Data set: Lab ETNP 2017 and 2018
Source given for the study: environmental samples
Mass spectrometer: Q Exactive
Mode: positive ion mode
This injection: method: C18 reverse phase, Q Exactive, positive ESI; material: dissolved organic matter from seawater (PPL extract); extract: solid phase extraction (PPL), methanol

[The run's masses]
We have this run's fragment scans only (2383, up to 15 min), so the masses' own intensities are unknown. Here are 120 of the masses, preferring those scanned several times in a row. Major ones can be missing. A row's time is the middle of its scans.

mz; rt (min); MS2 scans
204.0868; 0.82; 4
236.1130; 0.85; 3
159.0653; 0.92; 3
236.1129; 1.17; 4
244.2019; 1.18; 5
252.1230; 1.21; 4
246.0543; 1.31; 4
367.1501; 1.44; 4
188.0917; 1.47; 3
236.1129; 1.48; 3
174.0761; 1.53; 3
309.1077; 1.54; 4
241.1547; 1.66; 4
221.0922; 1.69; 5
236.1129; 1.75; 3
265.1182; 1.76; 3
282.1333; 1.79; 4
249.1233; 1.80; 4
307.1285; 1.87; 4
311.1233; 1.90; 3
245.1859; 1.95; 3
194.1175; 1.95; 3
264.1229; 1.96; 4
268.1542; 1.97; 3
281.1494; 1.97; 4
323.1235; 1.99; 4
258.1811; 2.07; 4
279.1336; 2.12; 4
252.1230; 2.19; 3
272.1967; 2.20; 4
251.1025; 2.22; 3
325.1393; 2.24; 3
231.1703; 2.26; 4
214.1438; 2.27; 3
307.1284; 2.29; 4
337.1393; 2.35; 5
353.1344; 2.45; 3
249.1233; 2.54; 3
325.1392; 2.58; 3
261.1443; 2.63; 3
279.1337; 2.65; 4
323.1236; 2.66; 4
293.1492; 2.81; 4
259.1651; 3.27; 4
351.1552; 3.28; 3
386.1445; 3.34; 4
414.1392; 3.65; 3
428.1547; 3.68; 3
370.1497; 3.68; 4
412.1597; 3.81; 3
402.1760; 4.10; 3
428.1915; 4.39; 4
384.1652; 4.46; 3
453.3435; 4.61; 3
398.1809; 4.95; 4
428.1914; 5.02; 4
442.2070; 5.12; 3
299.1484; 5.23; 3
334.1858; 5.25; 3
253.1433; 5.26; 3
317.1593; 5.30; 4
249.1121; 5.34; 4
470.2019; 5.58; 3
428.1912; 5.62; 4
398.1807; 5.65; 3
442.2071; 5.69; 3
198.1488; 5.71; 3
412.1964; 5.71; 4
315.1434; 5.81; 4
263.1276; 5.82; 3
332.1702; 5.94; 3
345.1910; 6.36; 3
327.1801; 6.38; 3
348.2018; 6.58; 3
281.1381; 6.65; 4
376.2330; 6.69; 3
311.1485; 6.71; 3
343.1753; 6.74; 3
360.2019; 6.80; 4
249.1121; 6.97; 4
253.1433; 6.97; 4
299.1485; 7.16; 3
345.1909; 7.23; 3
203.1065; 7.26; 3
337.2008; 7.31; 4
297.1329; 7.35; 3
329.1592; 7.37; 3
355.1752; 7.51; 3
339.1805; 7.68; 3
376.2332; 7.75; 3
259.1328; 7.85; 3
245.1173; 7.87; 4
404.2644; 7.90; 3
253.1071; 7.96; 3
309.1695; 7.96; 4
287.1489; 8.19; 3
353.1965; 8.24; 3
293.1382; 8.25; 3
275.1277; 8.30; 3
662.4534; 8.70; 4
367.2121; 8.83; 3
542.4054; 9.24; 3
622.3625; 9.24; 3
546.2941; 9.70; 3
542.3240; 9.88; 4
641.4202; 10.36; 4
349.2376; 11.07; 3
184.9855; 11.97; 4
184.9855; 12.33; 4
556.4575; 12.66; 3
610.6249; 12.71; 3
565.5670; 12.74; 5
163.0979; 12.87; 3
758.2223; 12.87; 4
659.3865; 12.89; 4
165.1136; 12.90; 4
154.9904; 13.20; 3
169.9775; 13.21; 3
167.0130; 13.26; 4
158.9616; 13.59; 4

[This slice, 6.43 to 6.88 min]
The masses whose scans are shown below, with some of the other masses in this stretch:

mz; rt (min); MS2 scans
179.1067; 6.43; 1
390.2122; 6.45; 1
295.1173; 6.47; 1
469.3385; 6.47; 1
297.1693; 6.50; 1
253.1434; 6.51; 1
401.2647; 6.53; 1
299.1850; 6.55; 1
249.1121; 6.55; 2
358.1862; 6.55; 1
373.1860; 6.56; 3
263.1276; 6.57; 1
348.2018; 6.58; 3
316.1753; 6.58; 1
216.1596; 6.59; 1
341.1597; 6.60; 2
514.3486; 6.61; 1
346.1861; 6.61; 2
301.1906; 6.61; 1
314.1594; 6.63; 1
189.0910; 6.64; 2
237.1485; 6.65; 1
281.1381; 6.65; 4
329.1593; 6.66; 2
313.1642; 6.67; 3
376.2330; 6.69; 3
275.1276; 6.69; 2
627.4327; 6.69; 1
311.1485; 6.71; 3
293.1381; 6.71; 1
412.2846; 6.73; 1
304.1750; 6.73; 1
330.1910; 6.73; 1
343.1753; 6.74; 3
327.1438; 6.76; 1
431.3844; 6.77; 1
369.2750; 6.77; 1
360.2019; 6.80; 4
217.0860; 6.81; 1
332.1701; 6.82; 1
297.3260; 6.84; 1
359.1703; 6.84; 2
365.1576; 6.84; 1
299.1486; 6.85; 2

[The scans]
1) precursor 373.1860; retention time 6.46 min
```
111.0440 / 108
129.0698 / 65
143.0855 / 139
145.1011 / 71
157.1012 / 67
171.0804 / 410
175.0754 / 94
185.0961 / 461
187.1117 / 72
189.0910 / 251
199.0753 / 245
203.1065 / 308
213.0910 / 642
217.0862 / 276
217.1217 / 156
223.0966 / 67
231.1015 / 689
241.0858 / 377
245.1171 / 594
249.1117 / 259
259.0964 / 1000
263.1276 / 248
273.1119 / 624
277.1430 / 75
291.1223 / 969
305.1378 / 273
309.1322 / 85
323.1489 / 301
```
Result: C18H29O8+; most likely C18H28O8 as [M+H]+. No structure assigned. (p = 0.75).
Annotated peaks:
  m/z 323.1489 C17H23O6+
  m/z 309.1322 C16H21O6+
  m/z 305.1378 C17H21O5+
  m/z 291.1223 C16H19O5+
  m/z 277.1430 C16H21O4+
  m/z 273.1119 C16H17O4+
  m/z 263.1276 C15H19O4+
  m/z 259.0964 C15H15O4+
  m/z 245.1171 C15H17O3+
  m/z 241.0858 C15H13O3+
  m/z 223.0966 C12H15O4+
  m/z 203.1065 C13H15O2+
  m/z 199.0753 C13H11O2+
  m/z 189.0910 C12H13O2+
  m/z 187.1117 C13H15O+
  m/z 185.0961 C13H13O+
  m/z 175.0754 C11H11O2+
  m/z 171.0804 C12H11O+
  m/z 157.1012 C12H13+
  m/z 145.1011 C11H13+
  m/z 143.0855 C11H11+
  m/z 129.0698 C10H9+
  m/z 111.0440 C6H7O2+

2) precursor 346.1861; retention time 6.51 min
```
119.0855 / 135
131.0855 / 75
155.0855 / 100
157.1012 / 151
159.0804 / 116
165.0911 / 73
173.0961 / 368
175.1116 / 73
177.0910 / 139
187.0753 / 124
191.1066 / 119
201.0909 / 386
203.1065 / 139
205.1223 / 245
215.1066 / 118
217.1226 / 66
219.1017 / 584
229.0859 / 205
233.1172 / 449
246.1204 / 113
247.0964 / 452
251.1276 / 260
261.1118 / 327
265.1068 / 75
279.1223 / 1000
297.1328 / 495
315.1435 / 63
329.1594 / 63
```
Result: C16H28NO7+; most likely C16H24O7 as [M+NH4]+. No structure assigned. (p = 1.00).
Annotated peaks:
  m/z 329.1594 C16H25O7+ loss of NH3
  m/z 315.1435 C15H23O7+ loss of CH5N
  m/z 297.1328 C15H21O6+
  m/z 279.1223 C15H19O5+
  m/z 265.1068 C14H17O5+
  m/z 261.1118 C15H17O4+
  m/z 251.1276 C14H19O4+
  m/z 247.0964 C14H15O4+
  m/z 233.1172 C14H17O3+
  m/z 229.0859 C14H13O3+
  m/z 219.1017 C13H15O3+
  m/z 217.1226 C14H17O2+
  m/z 215.1066 C14H15O2+
  m/z 205.1223 C13H17O2+
  m/z 203.1065 C13H15O2+
  m/z 201.0909 C13H13O2+
  m/z 187.0753 C12H11O2+
  m/z 177.0910 C11H13O2+
  m/z 175.1116 C12H15O+
  m/z 173.0961 C12H13O+
  m/z 165.0911 C10H13O2+
  m/z 159.0804 C11H11O+
  m/z 157.1012 C12H13+
  m/z 155.0855 C12H11+
  m/z 131.0855 C10H11+
  m/z 119.0855 C9H11+

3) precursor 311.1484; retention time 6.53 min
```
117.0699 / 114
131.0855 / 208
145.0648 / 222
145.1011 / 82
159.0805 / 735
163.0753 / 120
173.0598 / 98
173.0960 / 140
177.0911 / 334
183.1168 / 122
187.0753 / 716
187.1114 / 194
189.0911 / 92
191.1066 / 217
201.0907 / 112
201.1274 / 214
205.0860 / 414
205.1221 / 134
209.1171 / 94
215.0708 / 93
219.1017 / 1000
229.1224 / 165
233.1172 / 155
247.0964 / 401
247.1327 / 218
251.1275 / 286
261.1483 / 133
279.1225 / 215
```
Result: C16H23O6+; most likely C16H22O6 as [M+H]+. No structure assigned. (p = 0.92).
Ranked candidates for C16H22O6 [M+H]+:
  COC(=O)CCc1oc(CCCC(C)=O)c(C)c1C(=O)OC 0.07
  trimethyl 6,7-dimethylidenecyclooctane-1,1,4-tricarboxylate, C=C1CC(C(=O)OC)CCC(C(=O)OC)(C(=O)OC)CC1=C 0.03
  none of these 0.90
Annotated peaks:
  m/z 279.1225 C15H19O5+ loss of CH4O
  m/z 251.1275 C14H19O4+ loss of C2H4O2
  m/z 247.1327 C15H19O3+ loss of CH2O2 + H2O
  m/z 247.0964 C14H15O4+
  m/z 233.1172 C14H17O3+ loss of C2H6O3
  m/z 229.1224 C15H17O2+
  m/z 219.1017 C13H15O3+ loss of C3H8O3
  m/z 215.0708 C13H11O3+
  m/z 209.1171 C12H17O3+
  m/z 205.1221 C13H17O2+
  m/z 205.0860 C12H13O3+
  m/z 201.1274 C14H17O+
  m/z 201.0907 C13H13O2+
  m/z 191.1066 C12H15O2+
  m/z 189.0911 C12H13O2+
  m/z 187.1114 C13H15O+
  m/z 183.1168 C14H15+
  m/z 177.0911 C11H13O2+
  m/z 173.0960 C12H13O+
  m/z 163.0753 C10H11O2+
  m/z 159.0805 C11H11O+
  m/z 145.1011 C11H13+
  m/z 145.0648 C10H9O+
  m/z 131.0855 C10H11+
  m/z 117.0699 C9H9+

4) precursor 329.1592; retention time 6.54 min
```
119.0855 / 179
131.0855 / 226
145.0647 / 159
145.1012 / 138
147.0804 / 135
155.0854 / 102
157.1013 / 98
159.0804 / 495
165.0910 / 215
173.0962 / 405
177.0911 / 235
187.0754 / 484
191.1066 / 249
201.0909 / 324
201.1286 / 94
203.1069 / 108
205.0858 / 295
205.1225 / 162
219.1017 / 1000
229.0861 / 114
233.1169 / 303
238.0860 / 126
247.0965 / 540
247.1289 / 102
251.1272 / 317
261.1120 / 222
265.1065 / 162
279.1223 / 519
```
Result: Appears at about the same time as scan 2, and the two masses fit one molecule, C16H24O7, as [M+NH4]+ there and [M+H]+ here. That would make the ion C16H25O7+.
Annotated peaks:
  m/z 279.1223 C15H19O5+
  m/z 265.1065 C14H17O5+
  m/z 261.1120 C15H17O4+
  m/z 251.1272 C14H19O4+ loss of C2H6O3
  m/z 247.0965 C14H15O4+
  m/z 233.1169 C14H17O3+
  m/z 229.0861 C14H13O3+
  m/z 219.1017 C13H15O3+
  m/z 205.1225 C13H17O2+
  m/z 203.1069 C13H15O2+
  m/z 201.0909 C13H13O2+
  m/z 191.1066 C12H15O2+
  m/z 177.0911 C11H13O2+
  m/z 173.0962 C12H13O+
  m/z 165.0910 C10H13O2+
  m/z 159.0804 C11H11O+
  m/z 157.1013 C12H13+
  m/z 155.0854 C12H11+
  m/z 147.0804 C10H11O+
  m/z 145.1012 C11H13+
  m/z 145.0647 C10H9O+
  m/z 131.0855 C10H11+
  m/z 119.0855 C9H11+

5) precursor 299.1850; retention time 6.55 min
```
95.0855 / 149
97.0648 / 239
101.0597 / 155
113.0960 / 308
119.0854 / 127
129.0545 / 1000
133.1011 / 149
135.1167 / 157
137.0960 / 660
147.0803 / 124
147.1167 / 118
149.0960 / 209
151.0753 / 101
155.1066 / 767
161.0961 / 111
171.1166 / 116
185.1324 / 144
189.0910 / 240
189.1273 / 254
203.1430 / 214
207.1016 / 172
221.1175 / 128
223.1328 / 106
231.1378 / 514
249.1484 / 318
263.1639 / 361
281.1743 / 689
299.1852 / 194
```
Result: Ion formula C16H27O5+; adduct and structure open. (p = 1.00).
Annotated peaks:
  m/z 299.1852 C16H27O5+ (precursor)
  m/z 281.1743 C16H25O4+ loss of H2O
  m/z 263.1639 C16H23O3+ loss of 2 H2O
  m/z 249.1484 C15H21O3+
  m/z 231.1378 C15H19O2+
  m/z 223.1328 C13H19O3+ loss of C3H8O2
  m/z 221.1175 C13H17O3+
  m/z 203.1430 C14H19O+
  m/z 189.1273 C13H17O+
  m/z 185.1324 C14H17+
  m/z 171.1166 C13H15+
  m/z 161.0961 C11H13O+
  m/z 155.1066 C9H15O2+
  m/z 151.0753 C9H11O2+
  m/z 149.0960 C10H13O+
  m/z 147.1167 C11H15+
  m/z 147.0803 C10H11O+
  m/z 137.0960 C9H13O+
  m/z 135.1167 C10H15+
  m/z 133.1011 C10H13+
  m/z 129.0545 C6H9O3+
  m/z 119.0854 C9H11+
  m/z 113.0960 C7H13O+
  m/z 101.0597 C5H9O2+
  m/z 97.0648 C6H9O+
  m/z 95.0855 C7H11+

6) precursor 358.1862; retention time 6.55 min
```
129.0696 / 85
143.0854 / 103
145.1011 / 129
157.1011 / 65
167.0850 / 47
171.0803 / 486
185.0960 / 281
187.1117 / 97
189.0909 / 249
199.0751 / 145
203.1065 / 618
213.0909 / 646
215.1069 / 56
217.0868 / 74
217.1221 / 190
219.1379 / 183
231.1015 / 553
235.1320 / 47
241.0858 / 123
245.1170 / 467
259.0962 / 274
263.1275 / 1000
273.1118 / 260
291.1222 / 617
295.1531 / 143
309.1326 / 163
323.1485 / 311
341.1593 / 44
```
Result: C17H28NO7+; most likely C17H24O7 as [M+NH4]+. No structure assigned. (p = 0.99).
Annotated peaks:
  m/z 341.1593 C17H25O7+ loss of NH3
  m/z 323.1485 C17H23O6+ loss of H2O + NH3
  m/z 309.1326 C16H21O6+
  m/z 295.1531 C16H23O5+ loss of CH5NO2
  m/z 291.1222 C16H19O5+
  m/z 273.1118 C16H17O4+
  m/z 263.1275 C15H19O4+
  m/z 259.0962 C15H15O4+
  m/z 245.1170 C15H17O3+
  m/z 241.0858 C15H13O3+
  m/z 235.1320 C14H19O3+
  m/z 231.1015 C14H15O3+
  m/z 219.1379 C14H19O2+
  m/z 217.1221 C14H17O2+
  m/z 215.1069 C14H15O2+
  m/z 213.0909 C14H13O2+
  m/z 189.0909 C12H13O2+
  m/z 187.1117 C13H15O+
  m/z 185.0960 C13H13O+
  m/z 171.0803 C12H11O+
  m/z 167.0850 C13H11+
  m/z 157.1011 C12H13+
  m/z 145.1011 C11H13+
  m/z 143.0854 C11H11+
  m/z 129.0696 C10H9+

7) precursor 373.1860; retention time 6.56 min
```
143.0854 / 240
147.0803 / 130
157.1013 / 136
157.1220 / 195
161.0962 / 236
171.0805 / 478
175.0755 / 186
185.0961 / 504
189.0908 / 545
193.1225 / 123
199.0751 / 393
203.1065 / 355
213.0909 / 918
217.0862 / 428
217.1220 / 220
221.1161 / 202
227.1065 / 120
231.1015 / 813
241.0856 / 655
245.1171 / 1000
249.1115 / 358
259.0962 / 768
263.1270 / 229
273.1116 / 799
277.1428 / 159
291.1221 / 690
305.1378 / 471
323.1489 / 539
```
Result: C18H29O8+; most likely C18H28O8 as [M+H]+. No structure assigned. (p = 0.75).
Annotated peaks:
  m/z 323.1489 C17H23O6+
  m/z 305.1378 C17H21O5+
  m/z 291.1221 C16H19O5+
  m/z 277.1428 C16H21O4+
  m/z 273.1116 C16H17O4+
  m/z 263.1270 C15H19O4+
  m/z 259.0962 C15H15O4+
  m/z 245.1171 C15H17O3+
  m/z 241.0856 C15H13O3+
  m/z 227.1065 C15H15O2+
  m/z 203.1065 C13H15O2+
  m/z 199.0751 C13H11O2+
  m/z 193.1225 C12H17O2+
  m/z 189.0908 C12H13O2+
  m/z 185.0961 C13H13O+
  m/z 175.0755 C11H11O2+
  m/z 171.0805 C12H11O+
  m/z 161.0962 C11H13O+
  m/z 157.1220 C9H17O2+
  m/z 157.1013 C12H13+
  m/z 147.0803 C10H11O+
  m/z 143.0854 C11H11+

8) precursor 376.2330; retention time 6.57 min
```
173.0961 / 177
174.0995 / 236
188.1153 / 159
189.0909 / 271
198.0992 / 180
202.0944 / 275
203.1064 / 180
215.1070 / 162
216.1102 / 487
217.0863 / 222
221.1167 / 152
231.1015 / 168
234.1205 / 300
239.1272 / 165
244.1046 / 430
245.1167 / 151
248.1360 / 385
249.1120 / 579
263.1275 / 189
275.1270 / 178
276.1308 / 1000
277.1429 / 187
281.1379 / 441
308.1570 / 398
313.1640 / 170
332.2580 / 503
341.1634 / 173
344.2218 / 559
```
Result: No formula scored well. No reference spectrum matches.

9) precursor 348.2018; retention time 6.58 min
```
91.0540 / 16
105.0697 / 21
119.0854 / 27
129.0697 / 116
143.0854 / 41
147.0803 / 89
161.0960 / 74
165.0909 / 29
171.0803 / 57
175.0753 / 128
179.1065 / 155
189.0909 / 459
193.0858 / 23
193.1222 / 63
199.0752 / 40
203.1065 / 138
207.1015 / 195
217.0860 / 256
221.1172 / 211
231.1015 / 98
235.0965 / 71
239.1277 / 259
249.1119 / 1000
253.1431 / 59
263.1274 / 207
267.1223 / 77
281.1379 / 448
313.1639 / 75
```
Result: C16H30NO7+; most likely C16H26O7 as [M+NH4]+. No structure assigned. (p = 0.97).
Annotated peaks:
  m/z 313.1639 C16H25O6+ loss of H2O + NH3
  m/z 281.1379 C15H21O5+
  m/z 267.1223 C14H19O5+
  m/z 263.1274 C15H19O4+
  m/z 253.1431 C14H21O4+
  m/z 249.1119 C14H17O4+
  m/z 239.1277 C13H19O4+
  m/z 235.0965 C13H15O4+
  m/z 231.1015 C14H15O3+
  m/z 221.1172 C13H17O3+
  m/z 217.0860 C13H13O3+
  m/z 203.1065 C13H15O2+
  m/z 189.0909 C12H13O2+
  m/z 179.1065 C11H15O2+
  m/z 175.0753 C11H11O2+
  m/z 171.0803 C12H11O+
  m/z 161.0960 C11H13O+
  m/z 147.0803 C10H11O+
  m/z 143.0854 C11H11+
  m/z 129.0697 C10H9+

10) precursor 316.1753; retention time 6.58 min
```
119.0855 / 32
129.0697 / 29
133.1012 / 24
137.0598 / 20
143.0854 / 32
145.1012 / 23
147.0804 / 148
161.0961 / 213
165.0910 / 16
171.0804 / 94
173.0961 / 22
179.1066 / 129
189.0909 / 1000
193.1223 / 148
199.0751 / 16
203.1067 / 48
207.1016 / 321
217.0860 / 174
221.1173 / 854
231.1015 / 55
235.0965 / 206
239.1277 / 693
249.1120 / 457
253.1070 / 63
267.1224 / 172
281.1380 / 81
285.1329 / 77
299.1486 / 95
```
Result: Ion formula C15H26NO6+; adduct and structure open. (p = 1.00).
Annotated peaks:
  m/z 299.1486 C15H23O6+ loss of NH3
  m/z 285.1329 C14H21O6+ loss of CH5N
  m/z 281.1380 C15H21O5+ loss of H2O + NH3
  m/z 267.1224 C14H19O5+
  m/z 253.1070 C13H17O5+
  m/z 249.1120 C14H17O4+
  m/z 239.1277 C13H19O4+ loss of C2H7NO2
  m/z 235.0965 C13H15O4+
  m/z 231.1015 C14H15O3+
  m/z 221.1173 C13H17O3+
  m/z 217.0860 C13H13O3+
  m/z 207.1016 C12H15O3+
  m/z 203.1067 C13H15O2+
  m/z 193.1223 C12H17O2+
  m/z 189.0909 C12H13O2+
  m/z 179.1066 C11H15O2+
  m/z 171.0804 C12H11O+
  m/z 161.0961 C11H13O+
  m/z 147.0804 C10H11O+

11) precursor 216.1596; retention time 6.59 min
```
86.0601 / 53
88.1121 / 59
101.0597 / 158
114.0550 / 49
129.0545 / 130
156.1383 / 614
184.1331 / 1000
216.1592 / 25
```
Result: C11H22NO3+; most likely C11H21NO3 as [M+H]+. No structure assigned. (p = 1.00). Class: Fatty Acyls.
Annotated peaks:
  m/z 216.1592 C11H22NO3+ (precursor)
  m/z 184.1331 C10H18NO2+ loss of CH4O
  m/z 156.1383 C9H18NO+ loss of C2H4O2
  m/z 129.0545 C6H9O3+ loss of C5H13N
  m/z 114.0550 C5H8NO2+
  m/z 101.0597 C5H9O2+
  m/z 88.1121 C5H14N+
  m/z 86.0601 C4H8NO+

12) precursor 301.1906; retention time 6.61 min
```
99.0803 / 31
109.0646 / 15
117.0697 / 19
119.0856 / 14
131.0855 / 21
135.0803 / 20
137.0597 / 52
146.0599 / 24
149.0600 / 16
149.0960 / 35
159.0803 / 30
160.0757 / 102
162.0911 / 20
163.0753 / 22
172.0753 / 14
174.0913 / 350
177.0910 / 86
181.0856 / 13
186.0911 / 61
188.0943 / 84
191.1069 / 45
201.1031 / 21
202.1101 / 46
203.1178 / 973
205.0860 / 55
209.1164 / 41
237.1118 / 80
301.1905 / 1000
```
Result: Ion formula C18H25N2O2+; adduct and structure open. (p = 0.99).
Annotated peaks:
  m/z 301.1905 C18H25N2O2+ (precursor)
  m/z 203.1178 C12H15N2O+ loss of C6H10O
  m/z 191.1069 C12H15O2+
  m/z 186.0911 C12H12NO+
  m/z 177.0910 C11H13O2+
  m/z 174.0913 C11H12NO+
  m/z 160.0757 C10H10NO+
  m/z 137.0597 C8H9O2+

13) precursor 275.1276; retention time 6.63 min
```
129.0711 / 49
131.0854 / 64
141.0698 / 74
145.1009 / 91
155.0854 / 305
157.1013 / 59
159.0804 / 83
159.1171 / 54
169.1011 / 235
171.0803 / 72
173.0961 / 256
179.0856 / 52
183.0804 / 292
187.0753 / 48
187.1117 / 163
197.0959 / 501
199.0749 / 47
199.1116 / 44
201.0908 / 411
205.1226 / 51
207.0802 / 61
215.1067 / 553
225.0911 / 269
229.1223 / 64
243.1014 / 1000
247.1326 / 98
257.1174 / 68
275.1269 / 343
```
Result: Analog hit: a known compound | C=C1C(=O)OC2C1CC=C(C)C1C(=O)C=C(CO)C12 | [M+H]+ | delta +14.0157 | +CH2. That gives C16H18O4 ([M+H]+). The formula is firmer than the structure.
Annotated peaks:
  m/z 275.1269 C16H19O4+ (precursor)
  m/z 257.1174 C16H17O3+ loss of H2O
  m/z 247.1326 C15H19O3+ loss of CO
  m/z 243.1014 C15H15O3+ loss of CH4O
  m/z 229.1223 C15H17O2+ loss of CH2O2
  m/z 225.0911 C15H13O2+
  m/z 215.1067 C14H15O2+ loss of C2H4O2
  m/z 201.0908 C13H13O2+ loss of C3H6O2
  m/z 199.1116 C14H15O+ loss of C2H4O3
  m/z 197.0959 C14H13O+ loss of C2H6O3
  m/z 187.1117 C13H15O+ loss of C3H4O3
  m/z 187.0753 C12H11O2+ loss of C4H8O2
  m/z 179.0856 C14H11+
  m/z 173.0961 C12H13O+
  m/z 171.0803 C12H11O+
  m/z 169.1011 C13H13+
  m/z 159.1171 C12H15+
  m/z 159.0804 C11H11O+
  m/z 157.1013 C12H13+
  m/z 155.0854 C12H11+
  m/z 145.1009 C11H13+
  m/z 141.0698 C11H9+
  m/z 131.0854 C10H11+

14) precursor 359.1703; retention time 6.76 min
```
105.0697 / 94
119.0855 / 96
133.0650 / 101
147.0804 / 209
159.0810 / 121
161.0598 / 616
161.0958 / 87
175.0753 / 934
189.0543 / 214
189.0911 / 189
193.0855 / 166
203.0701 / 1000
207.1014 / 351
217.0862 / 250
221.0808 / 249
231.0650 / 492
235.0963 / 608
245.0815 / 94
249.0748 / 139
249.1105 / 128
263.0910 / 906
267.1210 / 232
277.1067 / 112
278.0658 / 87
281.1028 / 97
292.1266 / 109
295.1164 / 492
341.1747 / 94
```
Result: C17H27O8+; most likely C17H26O8 as [M+H]+. No structure assigned. A better scan would help confirm this. (p = 0.83).
Annotated peaks:
  m/z 295.1164 C15H19O6+
  m/z 281.1028 C14H17O6+
  m/z 277.1067 C15H17O5+
  m/z 263.0910 C14H15O5+
  m/z 245.0815 C14H13O4+
  m/z 207.1014 C12H15O3+
  m/z 193.0855 C11H13O3+
  m/z 189.0911 C12H13O2+
  m/z 189.0543 C11H9O3+
  m/z 175.0753 C11H11O2+
  m/z 161.0958 C11H13O+
  m/z 161.0598 C10H9O2+
  m/z 159.0810 C11H11O+
  m/z 147.0804 C10H11O+
  m/z 133.0650 C9H9O+
  m/z 119.0855 C9H11+
  m/z 105.0697 C8H9+

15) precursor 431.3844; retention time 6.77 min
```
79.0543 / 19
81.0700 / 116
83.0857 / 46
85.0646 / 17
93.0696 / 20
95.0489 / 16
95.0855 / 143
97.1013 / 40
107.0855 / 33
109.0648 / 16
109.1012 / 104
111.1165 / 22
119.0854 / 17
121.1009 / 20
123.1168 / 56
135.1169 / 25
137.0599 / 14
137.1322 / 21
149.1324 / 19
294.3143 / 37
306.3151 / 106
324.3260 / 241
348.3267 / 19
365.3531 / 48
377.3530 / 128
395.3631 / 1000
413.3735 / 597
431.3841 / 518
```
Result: C24H51N2O4+; most likely C24H50N2O4 as [M+H]+. No structure assigned. (p = 0.95).
Annotated peaks:
  m/z 431.3841 C24H51N2O4+ (precursor)
  m/z 413.3735 C24H49N2O3+ loss of H2O
  m/z 395.3631 C24H47N2O2+ loss of 2 H2O
  m/z 377.3530 C24H45N2O+ loss of 3 H2O
  m/z 365.3531 C23H45N2O+
  m/z 324.3260 C21H42NO+
  m/z 306.3151 C21H40N+
  m/z 123.1168 C9H15+
  m/z 109.1012 C8H13+
  m/z 95.0855 C7H11+
  m/z 83.0857 C6H11+
  m/z 81.0700 C6H9+

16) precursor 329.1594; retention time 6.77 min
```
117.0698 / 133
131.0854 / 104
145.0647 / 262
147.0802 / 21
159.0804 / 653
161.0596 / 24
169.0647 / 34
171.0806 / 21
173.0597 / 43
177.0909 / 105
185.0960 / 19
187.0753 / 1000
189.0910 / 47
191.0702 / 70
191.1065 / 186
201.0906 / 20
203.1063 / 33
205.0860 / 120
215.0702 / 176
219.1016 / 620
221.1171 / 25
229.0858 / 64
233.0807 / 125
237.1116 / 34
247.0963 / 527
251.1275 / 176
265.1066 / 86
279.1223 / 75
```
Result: This mass peaks at the same time as that of scan 2, and together they fit one molecule, C16H24O7, as [M+NH4]+ there and [M+H]+ here. The ion is then C16H25O7+.
Annotated peaks:
  m/z 279.1223 C15H19O5+
  m/z 265.1066 C14H17O5+
  m/z 251.1275 C14H19O4+ loss of C2H6O3
  m/z 247.0963 C14H15O4+
  m/z 233.0807 C13H13O4+
  m/z 229.0858 C14H13O3+
  m/z 219.1016 C13H15O3+
  m/z 215.0702 C13H11O3+
  m/z 191.1065 C12H15O2+
  m/z 177.0909 C11H13O2+
  m/z 173.0597 C11H9O2+
  m/z 159.0804 C11H11O+
  m/z 145.0647 C10H9O+
  m/z 131.0854 C10H11+
  m/z 117.0698 C9H9+

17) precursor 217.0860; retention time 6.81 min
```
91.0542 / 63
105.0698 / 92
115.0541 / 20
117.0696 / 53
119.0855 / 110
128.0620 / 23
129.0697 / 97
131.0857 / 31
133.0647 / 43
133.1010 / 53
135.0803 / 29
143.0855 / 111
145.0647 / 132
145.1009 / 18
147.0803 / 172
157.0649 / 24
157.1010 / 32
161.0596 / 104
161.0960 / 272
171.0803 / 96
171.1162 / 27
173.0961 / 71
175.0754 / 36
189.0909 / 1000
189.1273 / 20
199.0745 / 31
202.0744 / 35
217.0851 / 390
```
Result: Ion formula C13H13O3+; adduct and structure open. (p = 1.00).
Annotated peaks:
  m/z 217.0851 C13H13O3+ (precursor)
  m/z 189.0909 C12H13O2+ loss of CO
  m/z 173.0961 C12H13O+ loss of CO2
  m/z 171.0803 C12H11O+ loss of CH2O2
  m/z 161.0960 C11H13O+ loss of C2O2
  m/z 161.0596 C10H9O2+ loss of C3H4O
  m/z 147.0803 C10H11O+ loss of C3H2O2
  m/z 145.0647 C10H9O+ loss of C3H4O2
  m/z 143.0855 C11H11+ loss of C2H2O3
  m/z 133.1010 C10H13+ loss of C3O3
  m/z 133.0647 C9H9O+ loss of C4H4O2
  m/z 129.0697 C10H9+ loss of C3H4O3
  m/z 119.0855 C9H11+ loss of C4H2O3
  m/z 117.0696 C9H9+
  m/z 105.0698 C8H9+
  m/z 91.0542 C7H7+

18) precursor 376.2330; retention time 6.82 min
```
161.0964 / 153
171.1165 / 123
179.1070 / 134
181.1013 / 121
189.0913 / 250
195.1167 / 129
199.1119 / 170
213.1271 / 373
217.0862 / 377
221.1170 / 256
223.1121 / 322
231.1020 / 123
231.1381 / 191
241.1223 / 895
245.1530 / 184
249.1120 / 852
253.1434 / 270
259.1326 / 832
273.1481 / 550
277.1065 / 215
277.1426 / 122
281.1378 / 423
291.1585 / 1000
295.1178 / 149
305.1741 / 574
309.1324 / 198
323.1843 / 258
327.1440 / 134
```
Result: Reads as calcium adduct ion (CaC13H37N4O4Na+). (p = 0.67)

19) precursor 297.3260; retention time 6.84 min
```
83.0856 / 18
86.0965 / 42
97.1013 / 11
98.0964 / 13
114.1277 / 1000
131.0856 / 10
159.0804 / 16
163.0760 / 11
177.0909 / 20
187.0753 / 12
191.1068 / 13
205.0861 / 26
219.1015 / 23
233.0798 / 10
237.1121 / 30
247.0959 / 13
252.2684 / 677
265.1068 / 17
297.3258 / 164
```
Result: C19H41N2+; most likely C19H40N2 as [M+H]+. No structure assigned. (p = 0.96). Class: Organonitrogen compounds.
Ranked candidates for C19H40N2 [M+H]+:
  CN(C)CCCCCNC1CCCCCCCCCCC1 (in silico) 0.13
  none of these 0.87
Annotated peaks:
  m/z 297.3258 C19H41N2+ (precursor)
  m/z 252.2684 C17H34N+ loss of C2H7N
  m/z 114.1277 C7H16N+
  m/z 86.0965 C5H12N+

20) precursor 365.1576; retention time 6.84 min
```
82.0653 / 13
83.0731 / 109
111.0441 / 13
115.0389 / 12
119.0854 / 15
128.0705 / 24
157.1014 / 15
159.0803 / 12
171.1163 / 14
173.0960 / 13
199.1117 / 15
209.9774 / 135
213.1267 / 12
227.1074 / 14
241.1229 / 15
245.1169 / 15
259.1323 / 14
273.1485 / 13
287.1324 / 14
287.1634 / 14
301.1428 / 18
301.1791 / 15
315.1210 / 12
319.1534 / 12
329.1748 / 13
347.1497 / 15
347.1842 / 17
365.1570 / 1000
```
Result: C17H26NaO7+; most likely C17H26O7 as [M+Na]+. No structure assigned. Another ion of the same compound would help confirm this. (p = 0.92).
Annotated peaks:
  m/z 365.1570 C17H26NaO7+ (precursor)
  m/z 273.1485 C17H21O3+
  m/z 259.1323 C16H19O3+
  m/z 245.1169 C15H17O3+
  m/z 241.1229 C16H17O2+
  m/z 227.1074 C15H15O2+
  m/z 213.1267 C15H17O+
  m/z 199.1117 C14H15O+
  m/z 173.0960 C12H13O+
  m/z 171.1163 C13H15+
  m/z 159.0803 C11H11O+
  m/z 157.1014 C12H13+
  m/z 119.0854 C9H11+
  m/z 115.0389 C5H7O3+
  m/z 111.0441 C6H7O2+

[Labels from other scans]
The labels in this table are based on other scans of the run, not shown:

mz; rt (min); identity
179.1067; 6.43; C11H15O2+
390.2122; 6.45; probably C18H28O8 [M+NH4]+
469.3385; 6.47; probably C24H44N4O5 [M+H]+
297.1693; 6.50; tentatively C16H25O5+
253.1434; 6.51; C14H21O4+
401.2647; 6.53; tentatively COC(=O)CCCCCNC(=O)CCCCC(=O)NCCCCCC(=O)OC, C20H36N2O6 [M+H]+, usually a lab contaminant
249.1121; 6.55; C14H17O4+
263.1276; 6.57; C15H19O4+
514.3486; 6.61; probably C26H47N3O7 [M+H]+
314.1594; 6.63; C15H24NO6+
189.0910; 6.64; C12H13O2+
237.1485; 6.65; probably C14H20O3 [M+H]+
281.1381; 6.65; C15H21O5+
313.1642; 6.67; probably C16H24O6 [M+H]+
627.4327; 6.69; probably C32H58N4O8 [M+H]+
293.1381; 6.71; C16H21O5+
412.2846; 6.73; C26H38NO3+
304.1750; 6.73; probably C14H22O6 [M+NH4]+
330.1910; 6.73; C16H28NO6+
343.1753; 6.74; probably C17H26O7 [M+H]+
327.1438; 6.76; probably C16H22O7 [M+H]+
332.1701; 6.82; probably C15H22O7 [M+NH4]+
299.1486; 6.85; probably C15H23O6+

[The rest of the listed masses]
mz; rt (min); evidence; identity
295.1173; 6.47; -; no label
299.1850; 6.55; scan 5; C16H27O5+
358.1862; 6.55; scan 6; probably C17H24O7 [M+NH4]+
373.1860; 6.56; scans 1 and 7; probably C18H28O8 [M+H]+
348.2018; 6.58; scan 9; probably C16H26O7 [M+NH4]+
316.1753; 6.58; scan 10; C15H26NO6+
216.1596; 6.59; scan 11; probably C11H21NO3 [M+H]+
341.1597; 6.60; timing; probably [M+H]+ of the molecule that gives 358.1862 (C17H24O7)
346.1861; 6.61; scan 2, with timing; probably [M+NH4]+ of the molecule that gives 329.1593 (C16H24O7)
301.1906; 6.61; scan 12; C18H25N2O2+
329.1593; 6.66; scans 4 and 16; probably C16H24O7 [M+H]+
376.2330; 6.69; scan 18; probably a calcium adduct ion
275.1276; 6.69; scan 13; probably C16H18O4 [M+H]+
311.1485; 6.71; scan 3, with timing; probably [M+H-H2O]+ of the molecule that gives 329.1593 (C16H24O7)
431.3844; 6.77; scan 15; probably C24H50N2O4 [M+H]+
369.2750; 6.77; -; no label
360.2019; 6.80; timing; probably [M+NH4]+ of the molecule that gives 365.1576 (C17H26O7)
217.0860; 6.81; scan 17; C13H13O3+
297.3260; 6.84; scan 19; probably C19H40N2 [M+H]+
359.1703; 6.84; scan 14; probably C17H26O8 [M+H]+
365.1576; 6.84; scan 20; probably C17H26O7 [M+Na]+

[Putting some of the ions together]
- At 6.55 min, 2 masses probably come from one molecule, C17H24O7: 358.1862 [M+NH4]+ and 341.1597 [M+H]+.
- At 6.66 min, 3 masses probably come from one molecule, C16H24O7: 329.1593 [M+H]+, 346.1861 [M+NH4]+ and 311.1485 [M+H-H2O]+.
- At 6.84 min, 2 masses probably come from one molecule, C17H26O7: 365.1576 [M+Na]+ and 360.2019 [M+NH4]+.